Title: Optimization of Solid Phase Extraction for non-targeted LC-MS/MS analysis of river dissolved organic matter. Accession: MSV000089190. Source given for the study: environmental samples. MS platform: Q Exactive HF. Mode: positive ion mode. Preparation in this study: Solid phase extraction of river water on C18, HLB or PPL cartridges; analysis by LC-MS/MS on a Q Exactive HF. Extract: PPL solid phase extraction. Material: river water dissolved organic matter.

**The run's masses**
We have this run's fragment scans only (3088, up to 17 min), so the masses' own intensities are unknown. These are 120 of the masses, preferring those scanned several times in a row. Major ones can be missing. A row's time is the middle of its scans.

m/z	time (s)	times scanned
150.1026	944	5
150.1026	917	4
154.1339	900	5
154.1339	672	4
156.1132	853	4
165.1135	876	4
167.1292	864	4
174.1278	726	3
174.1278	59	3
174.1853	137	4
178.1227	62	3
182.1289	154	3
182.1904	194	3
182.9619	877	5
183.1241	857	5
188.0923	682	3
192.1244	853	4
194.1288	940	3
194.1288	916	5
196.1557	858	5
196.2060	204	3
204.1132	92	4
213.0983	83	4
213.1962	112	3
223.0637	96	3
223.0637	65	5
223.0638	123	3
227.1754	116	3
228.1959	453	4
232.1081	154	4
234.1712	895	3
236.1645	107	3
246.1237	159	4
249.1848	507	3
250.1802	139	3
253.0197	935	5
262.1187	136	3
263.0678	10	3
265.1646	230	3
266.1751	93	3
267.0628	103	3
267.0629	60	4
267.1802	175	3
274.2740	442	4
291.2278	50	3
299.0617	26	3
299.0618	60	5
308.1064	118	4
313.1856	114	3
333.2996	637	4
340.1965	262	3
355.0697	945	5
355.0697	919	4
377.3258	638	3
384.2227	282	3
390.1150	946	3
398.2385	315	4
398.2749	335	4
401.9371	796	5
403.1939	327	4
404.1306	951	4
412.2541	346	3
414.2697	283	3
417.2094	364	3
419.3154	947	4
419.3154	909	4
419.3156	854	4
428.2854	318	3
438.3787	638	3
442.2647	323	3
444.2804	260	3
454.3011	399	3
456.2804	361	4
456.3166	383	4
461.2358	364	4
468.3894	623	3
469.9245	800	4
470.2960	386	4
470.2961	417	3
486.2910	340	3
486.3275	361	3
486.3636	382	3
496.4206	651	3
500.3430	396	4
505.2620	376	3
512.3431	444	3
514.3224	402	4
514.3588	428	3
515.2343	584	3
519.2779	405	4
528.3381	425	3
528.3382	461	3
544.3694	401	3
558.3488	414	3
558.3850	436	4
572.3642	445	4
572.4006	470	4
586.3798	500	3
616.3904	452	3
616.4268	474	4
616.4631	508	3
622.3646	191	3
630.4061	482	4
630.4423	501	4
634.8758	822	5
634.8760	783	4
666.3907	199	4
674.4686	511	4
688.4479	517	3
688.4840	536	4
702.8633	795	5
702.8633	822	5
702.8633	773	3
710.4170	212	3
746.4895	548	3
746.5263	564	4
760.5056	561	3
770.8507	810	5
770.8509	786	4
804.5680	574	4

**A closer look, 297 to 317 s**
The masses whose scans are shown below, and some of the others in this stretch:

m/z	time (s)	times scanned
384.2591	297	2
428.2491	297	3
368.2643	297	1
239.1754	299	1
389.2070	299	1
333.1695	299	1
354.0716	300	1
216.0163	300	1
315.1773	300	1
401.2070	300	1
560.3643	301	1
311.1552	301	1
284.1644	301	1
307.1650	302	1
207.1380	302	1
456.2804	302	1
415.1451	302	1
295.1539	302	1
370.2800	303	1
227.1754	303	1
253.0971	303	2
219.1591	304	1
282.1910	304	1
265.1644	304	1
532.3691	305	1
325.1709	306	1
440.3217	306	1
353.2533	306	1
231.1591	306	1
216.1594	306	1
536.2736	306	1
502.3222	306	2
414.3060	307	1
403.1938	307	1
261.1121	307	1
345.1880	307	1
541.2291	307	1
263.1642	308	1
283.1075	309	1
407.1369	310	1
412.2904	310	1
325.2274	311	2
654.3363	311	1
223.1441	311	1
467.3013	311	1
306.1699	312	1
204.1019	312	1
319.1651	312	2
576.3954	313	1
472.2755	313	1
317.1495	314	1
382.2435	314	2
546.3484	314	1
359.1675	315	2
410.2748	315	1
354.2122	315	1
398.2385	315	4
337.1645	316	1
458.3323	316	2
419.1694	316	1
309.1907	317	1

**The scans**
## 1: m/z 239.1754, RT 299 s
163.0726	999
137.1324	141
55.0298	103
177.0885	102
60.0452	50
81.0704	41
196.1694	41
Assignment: Ion formula probably C13H23N2O2+. This ion alone may not settle the call. Much of the strong signal is not assigned to this ion.

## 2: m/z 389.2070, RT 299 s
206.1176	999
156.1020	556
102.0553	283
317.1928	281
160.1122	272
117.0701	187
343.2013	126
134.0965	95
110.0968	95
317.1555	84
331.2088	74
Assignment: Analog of Trandolaprilat (CC(NC(CCc1ccccc1)C(=O)O)C(=O)N1C(C(=O)O)CC2CCCCC21); mass difference -14.0157, -CH2. So [M+H]+ of C21H28N2O5. Probably one CH2 fewer (demethylated form or lower homolog); the site is not known. Treat the relationship as a lead only.
Assigned peaks:
- 102.0553 C4H8NO2+
- 110.0968 C7H12N+
- 117.0701 C9H9+
- 134.0965 C9H12N+
- 156.1020 C8H14NO2+
- 160.1122 C11H14N+
- 206.1176 C12H16NO2+
- 343.2013 C20H27N2O3+

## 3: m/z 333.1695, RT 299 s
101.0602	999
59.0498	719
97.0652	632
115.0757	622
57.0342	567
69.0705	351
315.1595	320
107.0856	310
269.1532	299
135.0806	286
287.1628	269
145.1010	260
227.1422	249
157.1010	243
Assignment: Composition C19H25O5+; not identified further.
Candidates for C19H24O5 [M+H]+, with the chance of each:
- C=C(C)C1CCC2=CC(CC3(C)CC(=O)C(CC(=O)C1)O3)OC2=O: 5%
- C=C(C)C1CC2OC(=O)C34OC5OCCC51C23CC1OCC(C)C14: 4%
- CC1(C)CC2OC2C23COC(=O)C4(CC5CCC42C2OC52C)OC13: 4%
- something else: 87%
Assigned peaks:
- 57.0342 C3H5O+
- 59.0498 C3H7O+
- 69.0705 C5H9+
- 97.0652 C6H9O+
- 101.0602 C5H9O2+
- 107.0856 C8H11+
- 115.0757 C6H11O2+
- 135.0806 C9H11O+
- 145.1010 C11H13+
- 157.1010 C12H13+
- 269.1532 C18H21O2+
- 315.1595 C19H23O4+

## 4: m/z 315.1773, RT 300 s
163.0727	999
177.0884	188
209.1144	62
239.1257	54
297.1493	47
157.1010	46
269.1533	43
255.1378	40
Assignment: No confident match or formula.

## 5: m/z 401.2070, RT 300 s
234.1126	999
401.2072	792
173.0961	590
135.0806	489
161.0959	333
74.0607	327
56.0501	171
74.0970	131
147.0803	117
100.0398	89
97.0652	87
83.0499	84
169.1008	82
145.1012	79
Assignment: Ion formula probably C22H29N2O5+.
Assigned peaks:
- 56.0501 C3H6N+
- 74.0607 C3H8NO+
- 74.0970 C4H12N+
- 83.0499 C5H7O+
- 97.0652 C6H9O+
- 100.0398 C4H6NO2+
- 135.0806 C9H11O+
- 145.1012 C11H13+
- 147.0803 C10H11O+
- 161.0959 C11H13O+
- 169.1008 C13H13+
- 173.0961 C12H13O+
- 234.1126 C13H16NO3+
- 401.2072 C22H29N2O5+ (precursor)

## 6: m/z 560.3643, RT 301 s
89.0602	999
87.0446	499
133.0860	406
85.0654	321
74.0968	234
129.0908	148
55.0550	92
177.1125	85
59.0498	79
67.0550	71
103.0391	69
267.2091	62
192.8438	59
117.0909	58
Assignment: Composition C25H54NO12+; not identified further. Class: Organooxygen compounds. A better scan would help confirm this.
Assigned peaks:
- 55.0550 C4H7+
- 59.0498 C3H7O+
- 67.0550 C5H7+
- 85.0654 C5H9O+
- 87.0446 C4H7O2+
- 89.0602 C4H9O2+
- 103.0391 C4H7O3+
- 117.0909 C6H13O2+
- 129.0908 C7H13O2+
- 133.0860 C6H13O3+
- 177.1125 C8H17O4+

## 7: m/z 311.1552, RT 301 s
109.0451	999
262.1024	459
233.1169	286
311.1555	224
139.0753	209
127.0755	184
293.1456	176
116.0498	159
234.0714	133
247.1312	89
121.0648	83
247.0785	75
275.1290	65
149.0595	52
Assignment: Likely N-desmethyl-citalopram, CNCCCC1(c2ccc(F)cc2)OCc2cc(C#N)ccc21 (C19H19FN2O, [M+H]+).
Candidates for C19H19FN2O [M+H]+, with the chance of each:
- N-desmethyl-citalopram, CNCCCC1(c2ccc(F)cc2)OCc2cc(C#N)ccc21: 88%
- something else: 12%
Assigned peaks:
- 109.0451 C7H6F+ fluorobenzyl
- 121.0648 C8H9O+
- 234.0714 C16H9FN+
- 262.1024 C18H13FN+
- 293.1456 C19H18FN2+
- 311.1555 C19H20FN2O+ (precursor)

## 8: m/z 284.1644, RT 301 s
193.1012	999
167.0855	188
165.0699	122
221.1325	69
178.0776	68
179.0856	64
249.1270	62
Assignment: Composition C18H22NO2+; not identified further. Class: Benzene and substituted derivatives.
Assigned peaks:
- 165.0699 C13H9+
- 167.0855 C13H11+
- 179.0856 C14H11+
- 193.1012 C15H13+
- 221.1325 C17H17+
- 249.1270 C18H17O+

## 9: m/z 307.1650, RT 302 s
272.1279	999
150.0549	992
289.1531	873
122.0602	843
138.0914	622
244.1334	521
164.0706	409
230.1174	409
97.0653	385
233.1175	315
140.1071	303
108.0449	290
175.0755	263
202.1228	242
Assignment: Composition C16H23N2O4+; not identified further.
Assigned peaks:
- 97.0653 C6H9O+
- 108.0449 C6H6NO+
- 122.0602 C7H8NO+
- 138.0914 C8H12NO+
- 140.1071 C8H14NO+
- 150.0549 C8H8NO2+
- 164.0706 C9H10NO2+
- 175.0755 C11H11O2+
- 202.1228 C13H16NO+
- 230.1174 C14H16NO2+
- 233.1175 C14H17O3+
- 244.1334 C15H18NO2+
- 272.1279 C16H18NO3+

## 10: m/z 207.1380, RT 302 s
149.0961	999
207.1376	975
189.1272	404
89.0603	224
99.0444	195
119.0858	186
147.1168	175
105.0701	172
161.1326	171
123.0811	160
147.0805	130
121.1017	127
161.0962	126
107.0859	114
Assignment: Composition C13H19O2+; not identified further.
Assigned peaks:
- 99.0444 C5H7O2+
- 105.0701 C8H9+
- 107.0859 C8H11+
- 119.0858 C9H11+
- 121.1017 C9H13+
- 123.0811 C8H11O+
- 147.0805 C10H11O+
- 147.1168 C11H15+
- 149.0961 C10H13O+
- 161.0962 C11H13O+
- 161.1326 C12H17+
- 189.1272 C13H17O+
- 207.1376 C13H19O2+ (precursor)

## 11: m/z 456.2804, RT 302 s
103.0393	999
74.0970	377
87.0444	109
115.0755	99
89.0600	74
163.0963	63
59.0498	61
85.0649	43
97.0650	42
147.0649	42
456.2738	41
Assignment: Ion formula probably C20H42NO10+.
Assigned peaks:
- 59.0498 C3H7O+
- 85.0649 C5H9O+
- 87.0444 C4H7O2+
- 89.0600 C4H9O2+
- 97.0650 C6H9O+
- 103.0393 C4H7O3+
- 115.0755 C6H11O2+
- 147.0649 C6H11O4+
- 163.0963 C7H15O4+

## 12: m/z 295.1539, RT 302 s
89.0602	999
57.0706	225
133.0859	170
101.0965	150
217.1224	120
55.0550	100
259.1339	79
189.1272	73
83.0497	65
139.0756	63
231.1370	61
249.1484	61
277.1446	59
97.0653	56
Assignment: Likely formula C16H22O5 ([M+H]+, ion C16H23O5+).
Assigned peaks:
- 55.0550 C4H7+
- 57.0706 C4H9+
- 83.0497 C5H7O+
- 89.0602 C4H9O2+
- 97.0653 C6H9O+
- 101.0965 C6H13O+
- 133.0859 C6H13O3+
- 139.0756 C8H11O2+
- 189.1272 C13H17O+
- 217.1224 C14H17O2+
- 249.1484 C15H21O3+
- 259.1339 C16H19O3+
- 277.1446 C16H21O4+

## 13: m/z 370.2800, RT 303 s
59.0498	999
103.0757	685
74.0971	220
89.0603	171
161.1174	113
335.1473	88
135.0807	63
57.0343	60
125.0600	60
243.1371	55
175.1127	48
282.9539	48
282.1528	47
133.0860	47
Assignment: Composition C17H40NO7+; not identified further.
Assigned peaks:
- 57.0343 C3H5O+
- 59.0498 C3H7O+
- 89.0603 C4H9O2+
- 103.0757 C5H11O2+
- 125.0600 C7H9O2+
- 133.0860 C6H13O3+
- 135.0807 C9H11O+
- 161.1174 C8H17O3+
- 175.1127 C12H15O+

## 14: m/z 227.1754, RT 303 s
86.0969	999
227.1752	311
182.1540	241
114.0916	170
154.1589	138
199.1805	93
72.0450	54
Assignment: Composition C12H23N2O2+; not identified further. Class: Carboxylic acids and derivatives.
Assigned peaks:
- 72.0450 C3H6NO+
- 86.0969 C5H12N+
- 114.0916 C6H12NO+
- 154.1589 C10H20N+
- 182.1540 C11H20NO+
- 199.1805 C11H23N2O+
- 227.1752 C12H23N2O2+ (precursor)

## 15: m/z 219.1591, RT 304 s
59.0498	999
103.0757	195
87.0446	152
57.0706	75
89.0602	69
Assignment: Composition C11H23O4+; not identified further.
Assigned peaks:
- 57.0706 C4H9+
- 59.0498 C3H7O+
- 87.0446 C4H7O2+
- 89.0602 C4H9O2+
- 103.0757 C5H11O2+

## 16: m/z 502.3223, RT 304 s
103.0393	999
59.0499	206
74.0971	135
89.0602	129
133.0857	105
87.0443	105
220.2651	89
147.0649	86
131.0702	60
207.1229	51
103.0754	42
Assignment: Likely formula C22H44O11 ([M+NH4]+, ion C22H48NO11+).
Candidates for C22H44O11 [M+NH4]+, with the chance of each:
- CC(C)(C)OC(=O)COCCOCCOCCOCCOCCOCCOCCOCCO: 34%
- COCCOCCOCCOCCOCCOCCOCCOCCOCC(=O)OC(C)C (in silico): 6%
- something else: 60%
Assigned peaks:
- 59.0499 C3H7O+
- 87.0443 C4H7O2+
- 89.0602 C4H9O2+
- 103.0393 C4H7O3+
- 103.0754 C5H11O2+
- 131.0702 C6H11O3+
- 133.0857 C6H13O3+
- 147.0649 C6H11O4+
- 207.1229 C9H19O5+

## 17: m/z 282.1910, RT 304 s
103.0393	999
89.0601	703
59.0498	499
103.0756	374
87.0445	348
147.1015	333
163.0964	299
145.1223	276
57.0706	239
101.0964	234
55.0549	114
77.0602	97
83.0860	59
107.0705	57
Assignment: Likely formula C12H24O6 ([M+NH4]+, ion C12H28NO6+). Class: Carboxylic acids and derivatives.
Candidates for C12H24O6 [M+NH4]+, with the chance of each:
- 2-[2-[2-(2-butoxyethoxy)ethoxy]ethoxy]acetic acid, CCCCOCCOCCOCCOCC(=O)O: 10%
- something else: 90%
Assigned peaks:
- 55.0549 C4H7+
- 57.0706 C4H9+
- 59.0498 C3H7O+
- 77.0602 C3H9O2+
- 83.0860 C6H11+
- 87.0445 C4H7O2+
- 89.0601 C4H9O2+
- 101.0964 C6H13O+
- 103.0393 C4H7O3+
- 103.0756 C5H11O2+
- 107.0705 C4H11O3+
- 145.1223 C8H17O2+
- 147.1015 C7H15O3+
- 163.0964 C7H15O4+

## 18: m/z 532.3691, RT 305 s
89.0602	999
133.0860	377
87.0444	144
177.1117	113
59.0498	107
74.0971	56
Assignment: Likely formula C24H50O11 ([M+NH4]+, ion C24H54NO11+). Class: Organooxygen compounds.
Candidates for C24H50O11 [M+NH4]+, with the chance of each:
- CC(CO)OCC(C)OCC(C)OCC(C)OCCOCCOCCOCCOCCOCCO (in silico): 8%
- CCCCOCCOCCOCCOCCOCCOCCOCCOCCOCCOCCO: 8%
- CCC(C)OCCOCCOCCOCCOCCOCCOCCOCCOCCOCCO: 4%
- something else: 80%
Assigned peaks:
- 59.0498 C3H7O+
- 87.0444 C4H7O2+
- 89.0602 C4H9O2+
- 133.0860 C6H13O3+
- 177.1117 C8H17O4+

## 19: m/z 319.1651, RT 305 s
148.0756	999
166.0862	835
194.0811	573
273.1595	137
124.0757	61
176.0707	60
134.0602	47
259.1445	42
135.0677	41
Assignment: Likely formula C17H22N2O4 ([M+H]+, ion C17H23N2O4+).
Assigned peaks:
- 124.0757 C7H10NO+
- 134.0602 C8H8NO+
- 148.0756 C9H10NO+
- 166.0862 C9H12NO2+
- 176.0707 C10H10NO2+
- 194.0811 C10H12NO3+
- 259.1445 C15H19N2O2+
- 273.1595 C16H21N2O2+

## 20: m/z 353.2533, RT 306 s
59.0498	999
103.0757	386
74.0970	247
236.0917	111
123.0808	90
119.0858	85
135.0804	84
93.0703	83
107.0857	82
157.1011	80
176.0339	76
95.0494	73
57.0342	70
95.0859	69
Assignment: Composition C17H37O7+; not identified further. This ion alone may not settle the call.
Assigned peaks:
- 57.0342 C3H5O+
- 59.0498 C3H7O+
- 93.0703 C7H9+
- 95.0494 C6H7O+
- 95.0859 C7H11+
- 103.0757 C5H11O2+
- 107.0857 C8H11+
- 119.0858 C9H11+
- 123.0808 C8H11O+
- 135.0804 C9H11O+
- 157.1011 C12H13+

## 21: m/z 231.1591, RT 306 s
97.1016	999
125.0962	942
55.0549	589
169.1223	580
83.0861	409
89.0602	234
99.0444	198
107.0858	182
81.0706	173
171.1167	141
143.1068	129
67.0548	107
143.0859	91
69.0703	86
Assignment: Composition C12H23O4+; not identified further.
Assigned peaks:
- 55.0549 C4H7+
- 67.0548 C5H7+
- 69.0703 C5H9+
- 81.0706 C6H9+
- 83.0861 C6H11+
- 89.0602 C4H9O2+
- 97.1016 C7H13+
- 99.0444 C5H7O2+
- 107.0858 C8H11+
- 125.0962 C8H13O+
- 143.0859 C11H11+
- 143.1068 C8H15O2+
- 169.1223 C10H17O2+

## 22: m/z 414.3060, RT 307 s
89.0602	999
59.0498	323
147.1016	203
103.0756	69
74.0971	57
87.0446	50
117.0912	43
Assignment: Likely formula C19H40O8 ([M+NH4]+, ion C19H44NO8+). Class: Organooxygen compounds.
Candidates for C19H40O8 [M+NH4]+, with the chance of each:
- CC(CO)OCC(C)OCC(C)OCC(C)OCC(C)OCCOCCO (in silico): 8%
- CC(O)COC(C)COC(C)COC(C)COC(C)COCCOCCO (in silico): 3%
- something else: 89%
Assigned peaks:
- 59.0498 C3H7O+
- 87.0446 C4H7O2+
- 89.0602 C4H9O2+
- 103.0756 C5H11O2+
- 117.0912 C6H13O2+
- 147.1016 C7H15O3+

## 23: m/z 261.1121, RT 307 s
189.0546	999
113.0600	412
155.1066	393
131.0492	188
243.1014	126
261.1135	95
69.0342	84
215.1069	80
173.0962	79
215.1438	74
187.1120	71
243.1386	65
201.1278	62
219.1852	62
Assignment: Composition C15H17O4+; not identified further.
Assigned peaks:
- 69.0342 C4H5O+
- 113.0600 C6H9O2+
- 131.0492 C9H7O+
- 173.0962 C12H13O+
- 187.1120 C13H15O+
- 189.0546 C11H9O3+
- 215.1069 C14H15O2+
- 243.1014 C15H15O3+
- 261.1135 C15H17O4+ (precursor)

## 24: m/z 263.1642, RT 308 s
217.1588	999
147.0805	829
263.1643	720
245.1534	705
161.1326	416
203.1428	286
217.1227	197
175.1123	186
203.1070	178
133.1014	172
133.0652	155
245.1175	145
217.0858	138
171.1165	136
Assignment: Composition C16H23O3+; not identified further.
Assigned peaks:
- 133.0652 C9H9O+
- 133.1014 C10H13+
- 147.0805 C10H11O+
- 161.1326 C12H17+
- 171.1165 C13H15+
- 175.1123 C12H15O+
- 203.1070 C13H15O2+
- 203.1428 C14H19O+
- 217.1227 C14H17O2+
- 217.1588 C15H21O+
- 245.1534 C16H21O2+
- 263.1643 C16H23O3+ (precursor)

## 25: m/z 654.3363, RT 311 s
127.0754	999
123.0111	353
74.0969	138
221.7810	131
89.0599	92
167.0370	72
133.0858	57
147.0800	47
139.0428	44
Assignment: Low-mass fragments fit 133.0858 C6H13O3+, 127.0754 C7H11O2+, 89.0599 C4H9O2+, 74.0969 C4H12N+.

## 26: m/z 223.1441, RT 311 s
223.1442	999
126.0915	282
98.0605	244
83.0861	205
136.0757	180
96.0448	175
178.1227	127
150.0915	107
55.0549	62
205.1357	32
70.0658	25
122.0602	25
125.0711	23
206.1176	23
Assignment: Composition C12H19N2O2+; not identified further.
Assigned peaks:
- 55.0549 C4H7+
- 70.0658 C4H8N+
- 83.0861 C6H11+
- 96.0448 C5H6NO+
- 98.0605 C5H8NO+
- 122.0602 C7H8NO+
- 125.0711 C6H9N2O+
- 126.0915 C7H12NO+
- 136.0757 C8H10NO+
- 150.0915 C9H12NO+
- 178.1227 C11H16NO+
- 206.1176 C12H16NO2+
- 223.1442 C12H19N2O2+ (precursor)

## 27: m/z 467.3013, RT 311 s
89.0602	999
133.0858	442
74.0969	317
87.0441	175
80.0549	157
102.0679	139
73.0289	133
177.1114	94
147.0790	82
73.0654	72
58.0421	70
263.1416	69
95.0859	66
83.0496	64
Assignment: Low-mass fragments fit 133.0858 C6H13O3+, 95.0859 C7H11+, 89.0602 C4H9O2+, 87.0441 C4H7O2+, 83.0496 C5H7O+, 74.0969 C4H12N+, 73.0654 C4H9O+, 73.0289 C3H5O2+. Possible markers: 133.0858 (polyethylene glycol unit), 89.0602 (polyethylene glycol unit).

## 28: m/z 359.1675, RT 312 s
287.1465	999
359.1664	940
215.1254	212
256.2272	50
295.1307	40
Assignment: Likely formula C15H28O8 ([M+Na]+, ion C15H28NaO8+).
Candidates for C15H28O8 [M+Na]+, with the chance of each:
- C=COCCOCCOCCOCCOCCOCCC(=O)O: 18%
- O=C(O)CCOCCOCCCCCOCCOCCC(=O)O (in silico): 3%
- something else: 79%
Assigned peaks:
- 215.1254 C9H20NaO4+
- 287.1465 C12H24NaO6+
- 359.1664 C15H28NaO8+ (precursor)

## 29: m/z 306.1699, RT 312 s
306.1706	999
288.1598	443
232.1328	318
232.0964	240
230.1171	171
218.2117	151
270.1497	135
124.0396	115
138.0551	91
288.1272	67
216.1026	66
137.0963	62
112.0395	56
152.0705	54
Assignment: Likely formula C17H23NO4 ([M+H]+, ion C17H24NO4+).
Assigned peaks:
- 112.0395 C5H6NO2+
- 124.0396 C6H6NO2+
- 137.0963 C9H13O+
- 138.0551 C7H8NO2+
- 152.0705 C8H10NO2+
- 216.1026 C13H14NO2+
- 230.1171 C14H16NO2+
- 232.0964 C13H14NO3+
- 232.1328 C14H18NO2+
- 270.1497 C17H20NO2+
- 288.1598 C17H22NO3+
- 306.1706 C17H24NO4+ (precursor)

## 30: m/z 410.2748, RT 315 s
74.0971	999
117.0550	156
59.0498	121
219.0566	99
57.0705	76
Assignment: Composition C19H40NO8+; not identified further. This ion alone may not settle the call.
Assigned peaks:
- 57.0705 C4H9+
- 59.0498 C3H7O+
- 74.0971 C4H12N+
- 117.0550 C5H9O3+

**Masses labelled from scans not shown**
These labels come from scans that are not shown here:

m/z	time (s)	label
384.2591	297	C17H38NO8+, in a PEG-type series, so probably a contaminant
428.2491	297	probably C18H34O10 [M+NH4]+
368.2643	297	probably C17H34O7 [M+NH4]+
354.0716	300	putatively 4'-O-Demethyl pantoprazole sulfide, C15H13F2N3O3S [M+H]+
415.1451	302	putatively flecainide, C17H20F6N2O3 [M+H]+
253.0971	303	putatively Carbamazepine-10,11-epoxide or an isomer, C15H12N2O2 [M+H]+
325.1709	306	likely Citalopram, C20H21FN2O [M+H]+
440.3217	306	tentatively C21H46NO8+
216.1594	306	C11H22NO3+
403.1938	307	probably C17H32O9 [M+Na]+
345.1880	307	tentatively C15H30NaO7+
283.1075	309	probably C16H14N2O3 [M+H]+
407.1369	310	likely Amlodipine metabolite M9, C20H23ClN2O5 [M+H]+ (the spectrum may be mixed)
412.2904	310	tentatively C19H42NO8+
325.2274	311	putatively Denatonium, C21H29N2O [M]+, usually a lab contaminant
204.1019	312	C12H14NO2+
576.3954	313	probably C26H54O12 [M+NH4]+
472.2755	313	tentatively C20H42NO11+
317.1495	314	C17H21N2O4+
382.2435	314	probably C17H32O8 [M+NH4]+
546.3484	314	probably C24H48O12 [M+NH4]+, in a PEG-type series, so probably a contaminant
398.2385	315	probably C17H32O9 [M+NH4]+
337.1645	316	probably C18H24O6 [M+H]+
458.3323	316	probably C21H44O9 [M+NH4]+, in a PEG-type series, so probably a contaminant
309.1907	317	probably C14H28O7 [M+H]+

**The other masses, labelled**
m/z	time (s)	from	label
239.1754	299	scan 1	tentatively C13H23N2O2+ (the spectrum may be mixed)
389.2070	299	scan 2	probably C21H28N2O5 [M+H]+
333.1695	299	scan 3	C19H25O5+
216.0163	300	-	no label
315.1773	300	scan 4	no label
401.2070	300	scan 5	tentatively C22H29N2O5+
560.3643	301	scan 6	probably C25H54NO12+
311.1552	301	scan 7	likely N-desmethyl-citalopram, C19H19FN2O [M+H]+
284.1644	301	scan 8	C18H22NO2+
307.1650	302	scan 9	C16H23N2O4+
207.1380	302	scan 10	C13H19O2+
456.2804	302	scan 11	tentatively C20H42NO10+
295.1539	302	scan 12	probably C16H22O5 [M+H]+
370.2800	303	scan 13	C17H40NO7+, in a PEG-type series, so probably a contaminant
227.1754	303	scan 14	C12H23N2O2+
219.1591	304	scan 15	C11H23O4+
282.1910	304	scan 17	probably C12H24O6 [M+NH4]+
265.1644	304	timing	probably [M+H]+ of the molecule that gives 282.1910 (C12H24O6)
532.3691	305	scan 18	probably C24H50O11 [M+NH4]+, in a PEG-type series, so probably a contaminant
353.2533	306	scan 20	probably C17H37O7+
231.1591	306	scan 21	C12H23O4+
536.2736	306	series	probably a PEG-type polymer or detergent, one of a series with steps of C2H4O
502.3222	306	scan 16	probably C22H44O11 [M+NH4]+, in a PEG-type series, so probably a contaminant
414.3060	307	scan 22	probably C19H40O8 [M+NH4]+, in a PEG-type series, so probably a contaminant
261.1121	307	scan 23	C15H17O4+
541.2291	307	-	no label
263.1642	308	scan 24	C16H23O3+
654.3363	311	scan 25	no label
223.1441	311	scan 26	C12H19N2O2+
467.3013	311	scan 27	no label
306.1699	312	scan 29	probably C17H23NO4 [M+H]+
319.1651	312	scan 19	probably C17H22N2O4 [M+H]+
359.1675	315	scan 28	probably C15H28O8 [M+Na]+
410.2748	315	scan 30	probably C19H40NO8+
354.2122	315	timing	probably [M+NH4]+ of the molecule that gives 359.1675 (C15H28O8)
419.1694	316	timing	probably [M+K]+ of the molecule that gives 398.2385 (C17H32O9)

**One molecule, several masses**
- At 304 s, 2 masses probably come from one molecule, C12H24O6: 282.1910 [M+NH4]+ and 265.1644 [M+H]+.
- At 315 s, 2 masses probably come from one molecule, C15H28O8: 359.1675 [M+Na]+ and 354.2122 [M+NH4]+.
- At 315 s, 2 masses probably come from one molecule, C17H32O9: 398.2385 [M+NH4]+ and 419.1694 [M+K]+.